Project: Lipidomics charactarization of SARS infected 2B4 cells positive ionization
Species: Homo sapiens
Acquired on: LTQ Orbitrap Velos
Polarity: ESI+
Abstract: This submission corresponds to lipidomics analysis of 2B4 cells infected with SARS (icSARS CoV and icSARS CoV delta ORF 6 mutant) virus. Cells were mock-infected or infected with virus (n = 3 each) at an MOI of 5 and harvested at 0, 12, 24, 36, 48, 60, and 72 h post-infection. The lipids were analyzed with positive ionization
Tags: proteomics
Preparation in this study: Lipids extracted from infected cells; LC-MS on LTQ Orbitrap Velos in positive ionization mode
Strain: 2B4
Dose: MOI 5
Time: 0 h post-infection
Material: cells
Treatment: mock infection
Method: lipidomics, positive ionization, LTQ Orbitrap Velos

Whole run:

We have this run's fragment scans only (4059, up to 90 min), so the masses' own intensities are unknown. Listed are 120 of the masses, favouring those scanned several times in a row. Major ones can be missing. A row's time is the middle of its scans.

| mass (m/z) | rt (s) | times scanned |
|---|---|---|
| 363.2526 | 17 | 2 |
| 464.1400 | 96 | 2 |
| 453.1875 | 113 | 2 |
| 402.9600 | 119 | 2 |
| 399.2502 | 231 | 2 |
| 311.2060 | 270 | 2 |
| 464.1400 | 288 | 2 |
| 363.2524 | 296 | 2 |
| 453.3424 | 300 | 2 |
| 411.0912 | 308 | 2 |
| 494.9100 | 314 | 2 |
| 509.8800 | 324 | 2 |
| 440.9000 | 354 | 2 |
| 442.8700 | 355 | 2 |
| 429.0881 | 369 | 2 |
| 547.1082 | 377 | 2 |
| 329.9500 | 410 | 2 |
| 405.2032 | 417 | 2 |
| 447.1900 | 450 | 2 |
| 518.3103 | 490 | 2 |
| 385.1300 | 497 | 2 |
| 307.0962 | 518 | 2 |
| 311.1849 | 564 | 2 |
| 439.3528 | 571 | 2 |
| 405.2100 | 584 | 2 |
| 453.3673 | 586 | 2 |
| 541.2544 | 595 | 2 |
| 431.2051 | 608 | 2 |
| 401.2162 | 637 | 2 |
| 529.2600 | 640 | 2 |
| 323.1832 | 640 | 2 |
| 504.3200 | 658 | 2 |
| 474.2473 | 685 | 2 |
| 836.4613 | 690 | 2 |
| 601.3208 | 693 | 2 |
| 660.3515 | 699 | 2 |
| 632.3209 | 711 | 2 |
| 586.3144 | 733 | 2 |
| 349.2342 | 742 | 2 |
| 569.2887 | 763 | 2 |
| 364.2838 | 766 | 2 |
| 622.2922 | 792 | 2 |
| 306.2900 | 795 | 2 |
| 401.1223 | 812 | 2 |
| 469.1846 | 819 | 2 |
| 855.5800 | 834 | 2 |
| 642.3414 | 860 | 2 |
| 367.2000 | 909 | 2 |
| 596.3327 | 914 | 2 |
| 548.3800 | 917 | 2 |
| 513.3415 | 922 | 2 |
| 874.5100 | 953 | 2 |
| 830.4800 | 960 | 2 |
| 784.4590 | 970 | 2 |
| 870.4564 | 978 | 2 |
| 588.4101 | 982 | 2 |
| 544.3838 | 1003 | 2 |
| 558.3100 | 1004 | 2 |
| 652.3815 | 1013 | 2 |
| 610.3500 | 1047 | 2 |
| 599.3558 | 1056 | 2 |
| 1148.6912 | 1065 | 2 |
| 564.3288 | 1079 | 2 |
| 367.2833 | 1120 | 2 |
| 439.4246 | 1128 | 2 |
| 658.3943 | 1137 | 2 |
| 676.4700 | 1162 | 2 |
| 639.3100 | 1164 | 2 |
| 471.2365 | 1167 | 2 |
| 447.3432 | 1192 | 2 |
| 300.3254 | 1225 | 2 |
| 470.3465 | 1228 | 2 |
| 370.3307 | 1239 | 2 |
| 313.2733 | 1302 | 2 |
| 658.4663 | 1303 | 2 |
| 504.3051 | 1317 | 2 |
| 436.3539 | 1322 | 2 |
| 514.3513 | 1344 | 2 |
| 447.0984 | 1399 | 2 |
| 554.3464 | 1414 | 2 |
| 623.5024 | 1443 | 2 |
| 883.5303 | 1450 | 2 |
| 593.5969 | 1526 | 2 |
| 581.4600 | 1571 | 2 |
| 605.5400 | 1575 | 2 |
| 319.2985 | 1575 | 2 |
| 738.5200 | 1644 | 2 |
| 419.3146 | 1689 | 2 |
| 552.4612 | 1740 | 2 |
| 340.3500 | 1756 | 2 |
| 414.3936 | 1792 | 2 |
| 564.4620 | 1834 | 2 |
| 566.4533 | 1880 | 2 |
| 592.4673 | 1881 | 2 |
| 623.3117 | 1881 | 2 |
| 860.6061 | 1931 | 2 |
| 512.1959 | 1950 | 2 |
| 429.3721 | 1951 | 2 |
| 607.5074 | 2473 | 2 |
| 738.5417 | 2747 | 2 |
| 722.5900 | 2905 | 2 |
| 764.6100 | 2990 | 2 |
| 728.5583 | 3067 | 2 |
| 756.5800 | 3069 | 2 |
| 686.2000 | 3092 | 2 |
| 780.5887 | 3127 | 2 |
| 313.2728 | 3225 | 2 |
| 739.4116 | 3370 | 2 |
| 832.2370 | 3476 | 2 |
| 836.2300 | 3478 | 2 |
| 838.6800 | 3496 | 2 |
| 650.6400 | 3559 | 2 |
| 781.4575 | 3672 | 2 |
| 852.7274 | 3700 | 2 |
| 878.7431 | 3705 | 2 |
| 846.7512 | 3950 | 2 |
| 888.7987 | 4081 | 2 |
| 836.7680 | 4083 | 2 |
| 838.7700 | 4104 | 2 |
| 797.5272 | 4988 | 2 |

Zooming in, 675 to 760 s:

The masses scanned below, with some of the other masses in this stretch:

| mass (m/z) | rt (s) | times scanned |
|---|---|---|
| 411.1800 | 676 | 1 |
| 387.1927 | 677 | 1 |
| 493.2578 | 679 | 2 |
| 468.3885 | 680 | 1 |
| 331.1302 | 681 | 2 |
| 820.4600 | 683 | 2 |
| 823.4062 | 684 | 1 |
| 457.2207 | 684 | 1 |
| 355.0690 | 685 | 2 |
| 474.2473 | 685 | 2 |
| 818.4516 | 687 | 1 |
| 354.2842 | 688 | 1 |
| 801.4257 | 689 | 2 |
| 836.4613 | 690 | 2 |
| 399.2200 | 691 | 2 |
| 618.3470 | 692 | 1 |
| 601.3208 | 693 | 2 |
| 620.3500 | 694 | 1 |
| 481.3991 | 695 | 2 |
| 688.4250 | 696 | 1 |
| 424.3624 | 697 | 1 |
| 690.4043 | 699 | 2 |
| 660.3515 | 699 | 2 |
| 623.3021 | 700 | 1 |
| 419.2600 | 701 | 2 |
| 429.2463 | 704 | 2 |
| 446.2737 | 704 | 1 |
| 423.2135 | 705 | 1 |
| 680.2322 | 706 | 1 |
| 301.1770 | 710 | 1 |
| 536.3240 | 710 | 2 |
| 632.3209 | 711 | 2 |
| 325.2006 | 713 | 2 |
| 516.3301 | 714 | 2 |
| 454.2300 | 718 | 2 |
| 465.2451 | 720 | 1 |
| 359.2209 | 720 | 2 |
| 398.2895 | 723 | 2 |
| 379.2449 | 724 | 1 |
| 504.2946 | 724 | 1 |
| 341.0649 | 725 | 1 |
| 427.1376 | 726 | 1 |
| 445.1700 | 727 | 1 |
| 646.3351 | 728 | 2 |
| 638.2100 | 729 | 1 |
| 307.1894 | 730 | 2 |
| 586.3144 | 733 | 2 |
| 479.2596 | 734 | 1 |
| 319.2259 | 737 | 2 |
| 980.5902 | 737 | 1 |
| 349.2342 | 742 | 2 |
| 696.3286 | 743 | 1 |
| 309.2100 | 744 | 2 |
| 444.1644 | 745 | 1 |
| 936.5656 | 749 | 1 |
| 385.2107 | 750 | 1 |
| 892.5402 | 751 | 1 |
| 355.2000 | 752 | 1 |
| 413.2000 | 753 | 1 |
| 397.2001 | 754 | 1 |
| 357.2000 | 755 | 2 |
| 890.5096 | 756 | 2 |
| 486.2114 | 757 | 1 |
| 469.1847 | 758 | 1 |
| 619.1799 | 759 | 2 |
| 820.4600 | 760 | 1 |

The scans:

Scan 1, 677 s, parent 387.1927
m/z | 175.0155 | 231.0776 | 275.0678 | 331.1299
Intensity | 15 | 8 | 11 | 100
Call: Neutral losses: C4H8 to 331.1299. Candidate ion formulas, none certain: C19H32O6P+ 0.19.

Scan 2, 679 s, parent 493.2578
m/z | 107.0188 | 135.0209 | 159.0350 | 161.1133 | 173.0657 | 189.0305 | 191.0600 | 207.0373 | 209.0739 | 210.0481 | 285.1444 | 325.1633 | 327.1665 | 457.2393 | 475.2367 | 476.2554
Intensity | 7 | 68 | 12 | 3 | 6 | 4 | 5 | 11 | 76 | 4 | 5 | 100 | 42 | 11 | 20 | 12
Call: The ion is C30H37O6+. A better scan would help confirm this. Some main peaks are unassigned, so the spectrum may be mixed.

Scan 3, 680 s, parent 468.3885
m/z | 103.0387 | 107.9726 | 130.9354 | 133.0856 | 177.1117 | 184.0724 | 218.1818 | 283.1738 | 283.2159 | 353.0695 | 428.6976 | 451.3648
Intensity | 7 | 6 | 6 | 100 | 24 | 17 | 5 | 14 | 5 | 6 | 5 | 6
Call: [M+NH4]+ of C24H50O7; a weak lead is Hexaethylene glycol monododecyl ether, CCCCCCCCCCCCOCCOCCOCCOCCOCCOCCO or something close to it. (p = 0.52).
Annotated peaks: m/z 103.0387 C4H7O3+; m/z 283.1738 C12H27O7+
Structure candidates for C24H50O7 [M+NH4]+, most likely first: Hexaethylene glycol monododecyl ether, CCCCCCCCCCCCOCCOCCOCCOCCOCCOCCO: 31%; not listed: 69%

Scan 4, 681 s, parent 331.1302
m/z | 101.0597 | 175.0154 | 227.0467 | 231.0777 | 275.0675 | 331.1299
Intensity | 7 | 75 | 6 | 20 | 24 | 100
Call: Best ion formula, uncertain: C15H24O6P+. (p = 0.50).
Annotated peaks: m/z 101.0597 C5H9O2+; m/z 175.0154 C6H8O4P+; m/z 227.0467 C10H12O4P+; m/z 231.0777 C10H16O4P+; m/z 275.0675 C11H16O6P+ loss of C4H8; m/z 331.1299 C15H24O6P+ precursor
Structure candidates for C15H23O6P [M+H]+, most likely first: CCCCOP(=O)(OCC1(CO)COC1)Oc1ccccc1 (in silico): 15%; not listed: 85%

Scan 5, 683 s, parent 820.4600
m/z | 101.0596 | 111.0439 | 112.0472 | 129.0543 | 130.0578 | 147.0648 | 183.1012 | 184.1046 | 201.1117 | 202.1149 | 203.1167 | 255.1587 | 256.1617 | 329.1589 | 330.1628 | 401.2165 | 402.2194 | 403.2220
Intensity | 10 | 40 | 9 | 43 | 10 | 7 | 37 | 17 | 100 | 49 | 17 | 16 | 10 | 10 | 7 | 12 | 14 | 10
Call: Low-mass fragments fit 129.0543 C6H9O3+, 111.0439 C6H7O2+, 101.0596 C5H9O2+.

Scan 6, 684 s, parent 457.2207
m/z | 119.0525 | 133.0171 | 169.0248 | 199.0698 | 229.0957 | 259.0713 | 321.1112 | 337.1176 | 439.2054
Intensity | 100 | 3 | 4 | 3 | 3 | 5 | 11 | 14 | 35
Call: Best ion formula, uncertain: C26H33O7+. Another ion of the same compound would help confirm this. Some main peaks are unassigned, so the spectrum may be mixed.

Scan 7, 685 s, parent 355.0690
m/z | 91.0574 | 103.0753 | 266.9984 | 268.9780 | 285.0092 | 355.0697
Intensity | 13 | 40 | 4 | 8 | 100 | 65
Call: Likely siloxane background ion. (p = 0.95)

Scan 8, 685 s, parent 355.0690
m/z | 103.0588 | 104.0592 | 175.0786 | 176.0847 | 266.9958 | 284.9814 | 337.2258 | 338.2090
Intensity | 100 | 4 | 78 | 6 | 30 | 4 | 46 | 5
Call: Likely siloxane background ion. A better scan would help confirm this. (p = 0.93)

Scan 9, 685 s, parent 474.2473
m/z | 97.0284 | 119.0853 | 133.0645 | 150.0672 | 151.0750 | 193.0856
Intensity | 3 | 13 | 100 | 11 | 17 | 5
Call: Best ion formula, uncertain: C26H36NO7+. A better scan would help confirm this. (p = 0.73).
Annotated peaks: m/z 119.0853 C9H11+; m/z 133.0645 C9H9O+; m/z 150.0672 C9H10O2+•; m/z 151.0750 C9H11O2+; m/z 193.0856 C11H13O3+

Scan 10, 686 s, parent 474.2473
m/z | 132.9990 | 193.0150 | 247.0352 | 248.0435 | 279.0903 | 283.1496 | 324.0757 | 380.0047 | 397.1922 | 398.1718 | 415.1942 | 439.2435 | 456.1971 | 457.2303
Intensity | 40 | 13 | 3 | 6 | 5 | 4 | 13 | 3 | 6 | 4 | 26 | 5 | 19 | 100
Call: Best ion formula, uncertain: C26H36NO7+. A better scan would help confirm this. Some main peaks are unassigned, so the spectrum may be mixed.

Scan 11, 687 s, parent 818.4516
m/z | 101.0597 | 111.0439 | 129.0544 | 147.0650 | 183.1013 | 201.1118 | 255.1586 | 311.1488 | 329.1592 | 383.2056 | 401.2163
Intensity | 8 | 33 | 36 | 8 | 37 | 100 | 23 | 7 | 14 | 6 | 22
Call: Ion C40H68NO16+, likely [M+NH4]+ of C40H64O16; structure open. (p = 0.73).
Annotated peaks: m/z 101.0597 C5H9O2+; m/z 111.0439 C6H7O2+; m/z 129.0544 C6H9O3+; m/z 147.0650 C6H11O4+; m/z 183.1013 C10H15O3+; m/z 201.1118 C10H17O4+; m/z 255.1586 C14H23O4+; m/z 311.1488 C16H23O6+; m/z 329.1592 C16H25O7+; m/z 383.2056 C20H31O7+; m/z 401.2163 C20H33O8+
Structure candidates for C40H64O16 [M+NH4]+, most likely first: O=C1CCCCC(=O)OCCCCOC(=O)CCCCC(=O)OCCCCOC(=O)CCCCC(=O)OCCCCOC(=O)CCCCC(=O)OCCCCO1: 36%; not listed: 64%

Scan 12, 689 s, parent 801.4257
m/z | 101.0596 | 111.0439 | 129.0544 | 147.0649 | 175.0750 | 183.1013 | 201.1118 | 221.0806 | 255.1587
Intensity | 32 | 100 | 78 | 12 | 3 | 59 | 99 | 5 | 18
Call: Appears at about the same time as scan 11, and the two masses fit one molecule, C40H64O16, as [M+NH4]+ there and [M+H]+ here. The ion is then C40H65O16+.
Annotated peaks: m/z 101.0596 C5H9O2+; m/z 111.0439 C6H7O2+; m/z 129.0544 C6H9O3+; m/z 147.0649 C6H11O4+; m/z 183.1013 C10H15O3+; m/z 201.1118 C10H17O4+; m/z 221.0806 C12H13O4+; m/z 255.1587 C14H23O4+
Structure candidates, most likely first: (AA-BD)2 cylic, O=C1CCCCC(=O)OCCCCOC(=O)CCCCC(=O)OCCCCO1 as [2M+H]+: 17%; O=C1CCCCC(=O)OCCCCOC(=O)CCCCC(=O)OCCCCOC(=O)CCCCC(=O)OCCCCOC(=O)CCCCC(=O)OCCCCO1 as [M+H]+: 11%; CC1COC(=O)CCCCC(=O)OCC(C)COC(=O)CCCCC(=O)OC1 as [2M+H]+ (in silico): 3%; CC1OC(=O)CCCCC(=O)OC(C)C(C)OC(=O)CCCCC(=O)OC1C as [2M+H]+ (in silico): 3%; not listed: 66%

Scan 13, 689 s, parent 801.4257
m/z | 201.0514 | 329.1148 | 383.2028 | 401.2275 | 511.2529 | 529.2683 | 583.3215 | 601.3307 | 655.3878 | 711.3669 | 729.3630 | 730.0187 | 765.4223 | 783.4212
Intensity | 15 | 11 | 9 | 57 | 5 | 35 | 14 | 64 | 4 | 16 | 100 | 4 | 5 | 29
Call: Appears at about the same time as scan 11, and the two masses fit one molecule, C40H64O16, as [M+NH4]+ there and [M+H]+ here. So this ion is probably C40H65O16+.

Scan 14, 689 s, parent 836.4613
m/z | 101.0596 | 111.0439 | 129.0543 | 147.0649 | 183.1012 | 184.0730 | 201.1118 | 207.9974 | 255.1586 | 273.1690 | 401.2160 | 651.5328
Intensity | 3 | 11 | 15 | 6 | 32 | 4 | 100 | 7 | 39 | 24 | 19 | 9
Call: Ion C40H70NO17+, likely [M+NH4]+ of C40H66O17; structure open. (p = 0.77).
Annotated peaks: m/z 111.0439 C6H7O2+; m/z 129.0543 C6H9O3+; m/z 147.0649 C6H11O4+; m/z 183.1012 C10H15O3+; m/z 201.1118 C10H17O4+; m/z 255.1586 C14H23O4+; m/z 273.1690 C14H25O5+; m/z 401.2160 C20H33O8+
Structure candidates for C40H66O17 [M+NH4]+, most likely first: O=C(O)CCCCC(=O)OCCCCOC(=O)CCCCC(=O)OCCCCOC(=O)CCCCC(=O)OCCCCOC(=O)CCCCC(=O)OCCCCO (in silico): 20%; not listed: 80%

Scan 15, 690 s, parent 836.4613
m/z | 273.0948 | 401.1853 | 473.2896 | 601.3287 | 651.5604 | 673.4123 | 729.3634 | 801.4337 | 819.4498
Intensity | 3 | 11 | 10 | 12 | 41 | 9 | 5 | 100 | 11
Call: Best ion formula, uncertain: C40H70NO17+. A better scan would help confirm this.

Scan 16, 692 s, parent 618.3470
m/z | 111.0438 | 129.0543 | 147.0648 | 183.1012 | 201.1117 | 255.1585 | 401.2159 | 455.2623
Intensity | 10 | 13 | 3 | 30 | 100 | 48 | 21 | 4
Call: [M+NH4]+ of C30H48O12: (AA-BD)3 cyclic, O=C1CCCCC(=O)OCCCCOC(=O)CCCCC(=O)OCCCCOC(=O)CCCCC(=O)OCCCCO1, or an isomer much like it. (p = 0.92).
Annotated peaks: m/z 111.0438 C6H7O2+; m/z 129.0543 C6H9O3+; m/z 183.1012 C10H15O3+; m/z 201.1117 C10H17O4+; m/z 255.1585 C14H23O4+; m/z 401.2159 C20H33O8+
Structure candidates for C30H48O12 [M+NH4]+, most likely first: (AA-BD)3 cyclic, O=C1CCCCC(=O)OCCCCOC(=O)CCCCC(=O)OCCCCOC(=O)CCCCC(=O)OCCCCO1: 41%; not listed: 59%

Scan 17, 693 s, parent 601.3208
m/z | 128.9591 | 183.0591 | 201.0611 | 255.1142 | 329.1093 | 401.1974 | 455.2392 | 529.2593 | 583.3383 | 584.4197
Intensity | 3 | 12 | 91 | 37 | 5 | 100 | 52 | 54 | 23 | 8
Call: Appears at about the same time as scan 16, and together they fit one molecule, C30H48O12, as [M+NH4]+ there and [M+H]+ here. The ion is then C30H49O12+.

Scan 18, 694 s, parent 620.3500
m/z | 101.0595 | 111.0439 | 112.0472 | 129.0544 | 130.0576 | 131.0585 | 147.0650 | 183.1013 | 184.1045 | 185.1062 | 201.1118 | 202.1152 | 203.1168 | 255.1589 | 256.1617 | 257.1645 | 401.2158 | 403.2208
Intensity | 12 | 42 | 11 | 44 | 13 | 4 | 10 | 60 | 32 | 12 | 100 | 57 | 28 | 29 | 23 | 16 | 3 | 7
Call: Low-mass fragments fit 147.0650 C6H11O4+, 129.0544 C6H9O3+, 111.0439 C6H7O2+, 101.0595 C5H9O2+.

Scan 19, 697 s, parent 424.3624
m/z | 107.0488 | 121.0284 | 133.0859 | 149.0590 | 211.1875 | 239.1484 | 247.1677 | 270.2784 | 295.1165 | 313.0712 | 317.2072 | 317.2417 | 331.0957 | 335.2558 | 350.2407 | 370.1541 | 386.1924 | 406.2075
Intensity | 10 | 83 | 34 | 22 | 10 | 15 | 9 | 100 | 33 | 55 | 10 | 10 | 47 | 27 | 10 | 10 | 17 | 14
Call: Best ion formula, uncertain: C22H50NO6+.

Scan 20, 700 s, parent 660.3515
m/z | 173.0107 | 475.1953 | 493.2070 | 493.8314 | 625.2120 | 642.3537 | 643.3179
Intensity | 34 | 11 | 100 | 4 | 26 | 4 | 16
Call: The ion is C39H50NO8+. A better scan would help confirm this. (p = 0.96).
Annotated peaks: m/z 493.2070 C28H31NO7+•

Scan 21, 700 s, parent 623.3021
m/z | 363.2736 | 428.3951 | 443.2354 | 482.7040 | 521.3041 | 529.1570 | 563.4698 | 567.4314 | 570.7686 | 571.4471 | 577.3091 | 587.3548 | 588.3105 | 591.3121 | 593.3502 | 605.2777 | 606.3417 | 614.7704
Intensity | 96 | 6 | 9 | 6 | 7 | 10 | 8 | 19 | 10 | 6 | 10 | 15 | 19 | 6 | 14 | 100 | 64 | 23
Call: Best ion formula, uncertain: C30H48NaO12+. A better scan would help confirm this.

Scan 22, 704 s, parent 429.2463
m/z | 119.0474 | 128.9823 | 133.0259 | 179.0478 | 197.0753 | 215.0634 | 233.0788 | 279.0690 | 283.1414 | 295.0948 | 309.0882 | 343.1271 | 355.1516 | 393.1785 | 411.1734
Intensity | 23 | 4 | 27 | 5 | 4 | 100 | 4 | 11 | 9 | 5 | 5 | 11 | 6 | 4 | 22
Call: Best ion formula, uncertain: C22H37O8+. Another ion of the same compound would help confirm this. Some main peaks are unassigned, so the spectrum may be mixed.

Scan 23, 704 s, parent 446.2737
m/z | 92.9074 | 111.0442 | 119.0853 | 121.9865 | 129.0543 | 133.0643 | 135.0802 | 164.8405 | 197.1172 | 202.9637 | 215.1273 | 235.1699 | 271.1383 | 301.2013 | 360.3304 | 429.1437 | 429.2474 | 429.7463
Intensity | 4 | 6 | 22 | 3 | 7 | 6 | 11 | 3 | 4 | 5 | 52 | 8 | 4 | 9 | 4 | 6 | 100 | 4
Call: The ion is C22H40NO8+. (p = 1.00).
Annotated peaks: m/z 111.0442 C6H7O2+; m/z 119.0853 C9H11+; m/z 129.0543 C6H9O3+; m/z 133.0643 C9H9O+; m/z 135.0802 C9H11O+; m/z 197.1172 C11H17O3+; m/z 215.1273 C11H19O4+; m/z 301.2013 C16H29O5+; m/z 429.2474 C22H37O8+ loss of NH3

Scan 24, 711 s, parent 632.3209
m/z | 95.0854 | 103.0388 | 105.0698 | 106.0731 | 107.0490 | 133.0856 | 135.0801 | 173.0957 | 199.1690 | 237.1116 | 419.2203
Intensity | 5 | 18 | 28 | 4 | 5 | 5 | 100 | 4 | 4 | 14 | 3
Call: Low-mass fragments fit 135.0801 C9H11O+, 107.0490 C7H7O+, 105.0698 C8H9+, 103.0388 C4H7O3+. Candidate ion formulas, none certain: C37H46NO8+ 0.34.

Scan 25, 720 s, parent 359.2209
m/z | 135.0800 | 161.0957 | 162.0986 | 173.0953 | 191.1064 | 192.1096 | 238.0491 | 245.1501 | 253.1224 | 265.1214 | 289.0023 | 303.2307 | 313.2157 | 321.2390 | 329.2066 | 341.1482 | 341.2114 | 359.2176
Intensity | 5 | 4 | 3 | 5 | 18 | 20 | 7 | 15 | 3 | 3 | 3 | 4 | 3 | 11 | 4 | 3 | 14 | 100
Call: Neutral losses: H2O to 341.2114, CH2O2 to 313.2157. Low-mass fragments fit 135.0800 C9H11O+.

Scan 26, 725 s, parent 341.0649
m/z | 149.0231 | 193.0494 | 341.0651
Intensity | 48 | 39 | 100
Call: The ion is C18H13O7+. (p = 0.99).
Annotated peaks: m/z 149.0231 C8H5O3+; m/z 193.0494 C10H9O4+; m/z 341.0651 C18H13O7+ precursor

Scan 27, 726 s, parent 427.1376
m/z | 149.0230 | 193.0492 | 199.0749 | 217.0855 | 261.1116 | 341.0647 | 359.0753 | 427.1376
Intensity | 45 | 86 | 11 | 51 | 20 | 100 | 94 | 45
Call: Best ion formula, uncertain: C23H23O8+. (p = 0.82).
Annotated peaks: m/z 149.0230 C8H5O3+; m/z 193.0492 C10H9O4+; m/z 199.0749 C13H11O2+; m/z 217.0855 C13H13O3+; m/z 261.1116 C15H17O4+; m/z 341.0647 C18H13O7+ loss of C5H10O; m/z 359.0753 C18H15O8+ loss of C5H8; m/z 427.1376 C23H23O8+ precursor

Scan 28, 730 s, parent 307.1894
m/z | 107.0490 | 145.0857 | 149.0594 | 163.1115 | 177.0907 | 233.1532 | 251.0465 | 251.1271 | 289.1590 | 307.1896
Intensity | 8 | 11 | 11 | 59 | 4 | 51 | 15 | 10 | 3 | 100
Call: The ion is C18H27O4+. (p = 0.94).
Annotated peaks: m/z 107.0490 C7H7O+; m/z 145.0857 C7H13O3+; m/z 149.0594 C9H9O2+; m/z 163.1115 C11H15O+; m/z 177.0907 C11H13O2+; m/z 233.1532 C15H21O2+ loss of C3H6O2; m/z 251.1271 C14H19O4+ loss of C4H8; m/z 307.1896 C18H27O4+ precursor

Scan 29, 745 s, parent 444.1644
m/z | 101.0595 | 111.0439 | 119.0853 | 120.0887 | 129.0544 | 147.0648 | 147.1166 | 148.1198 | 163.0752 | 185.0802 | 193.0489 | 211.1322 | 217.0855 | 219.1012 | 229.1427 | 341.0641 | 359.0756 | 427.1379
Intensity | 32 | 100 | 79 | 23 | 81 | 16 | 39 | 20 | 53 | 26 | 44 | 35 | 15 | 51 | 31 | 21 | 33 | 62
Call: Ion C23H26NO8+, likely [M+NH4]+ of C23H22O8; structure open. (p = 0.97).
Annotated peaks: m/z 101.0595 C5H9O2+; m/z 111.0439 C6H7O2+; m/z 119.0853 C9H11+; m/z 129.0544 C6H9O3+; m/z 147.0648 C6H11O4+; m/z 147.1166 C11H15+; m/z 163.0752 C10H11O2+; m/z 185.0802 C9H13O4+; m/z 193.0489 C10H9O4+; m/z 211.1322 C12H19O3+; m/z 217.0855 C13H13O3+; m/z 219.1012 C13H15O3+; m/z 341.0641 C18H13O7+; m/z 359.0756 C18H15O8+ loss of C5H11N; m/z 427.1379 C23H23O8+ loss of NH3

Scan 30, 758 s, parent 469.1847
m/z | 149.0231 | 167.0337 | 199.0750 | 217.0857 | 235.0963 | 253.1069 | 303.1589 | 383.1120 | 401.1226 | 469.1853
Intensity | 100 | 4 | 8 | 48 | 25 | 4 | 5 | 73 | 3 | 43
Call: Best ion formula, uncertain: C26H29O8+. (p = 0.58).
Annotated peaks: m/z 149.0231 C8H5O3+; m/z 199.0750 C13H11O2+; m/z 217.0857 C13H13O3+; m/z 235.0963 C13H15O4+; m/z 253.1069 C13H17O5+; m/z 303.1589 C18H23O4+; m/z 383.1120 C21H19O7+ loss of C5H10O; m/z 469.1853 C26H29O8+ precursor

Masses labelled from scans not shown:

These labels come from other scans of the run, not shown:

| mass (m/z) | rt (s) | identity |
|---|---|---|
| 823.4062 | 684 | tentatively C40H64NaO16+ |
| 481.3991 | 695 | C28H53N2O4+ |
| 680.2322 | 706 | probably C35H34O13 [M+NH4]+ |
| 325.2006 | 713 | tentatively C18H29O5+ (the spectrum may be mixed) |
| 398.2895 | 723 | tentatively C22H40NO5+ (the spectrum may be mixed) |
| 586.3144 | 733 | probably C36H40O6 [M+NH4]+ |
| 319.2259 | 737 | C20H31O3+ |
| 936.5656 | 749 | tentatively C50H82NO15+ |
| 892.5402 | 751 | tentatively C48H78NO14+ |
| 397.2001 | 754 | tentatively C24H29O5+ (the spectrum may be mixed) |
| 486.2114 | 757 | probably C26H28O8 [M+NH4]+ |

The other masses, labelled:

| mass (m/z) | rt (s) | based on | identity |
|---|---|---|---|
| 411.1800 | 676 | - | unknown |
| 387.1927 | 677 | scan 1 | unknown |
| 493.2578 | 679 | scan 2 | probably C30H37O6+ (the spectrum may be mixed) |
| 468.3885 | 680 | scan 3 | tentatively Hexaethylene glycol monododecyl ether or an isomer, C24H50O7 [M+NH4]+, usually a lab contaminant |
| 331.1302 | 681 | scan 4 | tentatively C15H24O6P+ |
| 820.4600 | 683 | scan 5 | unknown |
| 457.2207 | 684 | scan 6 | tentatively C26H33O7+ (the spectrum may be mixed) |
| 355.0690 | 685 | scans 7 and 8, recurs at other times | probably a siloxane background ion (perhaps background, or a peak's tail) |
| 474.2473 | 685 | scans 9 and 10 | tentatively C26H36NO7+ |
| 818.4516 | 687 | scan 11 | probably C40H64O16 [M+NH4]+ |
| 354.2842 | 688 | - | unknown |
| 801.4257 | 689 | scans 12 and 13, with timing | probably [M+H-H2O]+ of the molecule that gives 836.4613 (C40H66O17) |
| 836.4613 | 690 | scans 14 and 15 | probably C40H66O17 [M+NH4]+ |
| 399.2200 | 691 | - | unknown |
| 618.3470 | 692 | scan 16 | (AA-BD)3 cyclic or an isomer, C30H48O12 [M+NH4]+, usually a lab contaminant |
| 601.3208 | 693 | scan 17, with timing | probably [M+H]+ of the molecule that gives 618.3470 ((AA-BD)3 cyclic or an isomer), usually a lab contaminant |
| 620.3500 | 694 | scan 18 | unknown |
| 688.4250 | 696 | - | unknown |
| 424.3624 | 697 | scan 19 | tentatively C22H50NO6+ |
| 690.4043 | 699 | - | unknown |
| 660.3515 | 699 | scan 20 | probably C39H50NO8+ |
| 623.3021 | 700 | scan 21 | tentatively C30H48NaO12+ |
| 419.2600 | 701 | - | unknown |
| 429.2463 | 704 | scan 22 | tentatively C22H37O8+ (the spectrum may be mixed) |
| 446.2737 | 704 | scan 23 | C22H40NO8+ |
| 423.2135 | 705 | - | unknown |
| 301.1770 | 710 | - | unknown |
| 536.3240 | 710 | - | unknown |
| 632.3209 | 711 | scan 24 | unknown |
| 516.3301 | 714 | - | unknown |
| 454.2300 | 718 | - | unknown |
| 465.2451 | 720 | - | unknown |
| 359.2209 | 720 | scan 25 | unknown |
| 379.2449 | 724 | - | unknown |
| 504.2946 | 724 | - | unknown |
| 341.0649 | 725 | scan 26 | C18H13O7+ |
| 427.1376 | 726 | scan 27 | tentatively C23H23O8+ |
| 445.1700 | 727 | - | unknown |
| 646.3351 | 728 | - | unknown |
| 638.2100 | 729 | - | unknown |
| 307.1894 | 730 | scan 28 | C18H27O4+ |
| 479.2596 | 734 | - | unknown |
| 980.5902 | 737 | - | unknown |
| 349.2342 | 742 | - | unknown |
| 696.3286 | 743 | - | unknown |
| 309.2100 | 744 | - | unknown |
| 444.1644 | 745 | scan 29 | probably C23H22O8 [M+NH4]+ |
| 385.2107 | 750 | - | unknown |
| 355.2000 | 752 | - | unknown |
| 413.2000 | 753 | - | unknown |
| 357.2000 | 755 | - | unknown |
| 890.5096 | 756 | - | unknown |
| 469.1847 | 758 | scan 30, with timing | probably [M+H]+ of the molecule that gives 486.2114 (C26H28O8) |
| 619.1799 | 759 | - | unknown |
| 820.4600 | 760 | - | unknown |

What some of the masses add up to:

- At 690 s, 2 masses probably come from one molecule, C40H66O17: 836.4613 [M+NH4]+ and 801.4257 [M+H-H2O]+.
- At 692 s, 2 masses probably come from one molecule, (AA-BD)3 cyclic or an isomer (C30H48O12), usually a lab contaminant: 618.3470 [M+NH4]+ and 601.3208 [M+H]+.
- At 757 s, 2 masses probably come from one molecule, C26H28O8: 486.2114 [M+NH4]+ and 469.1847 [M+H]+.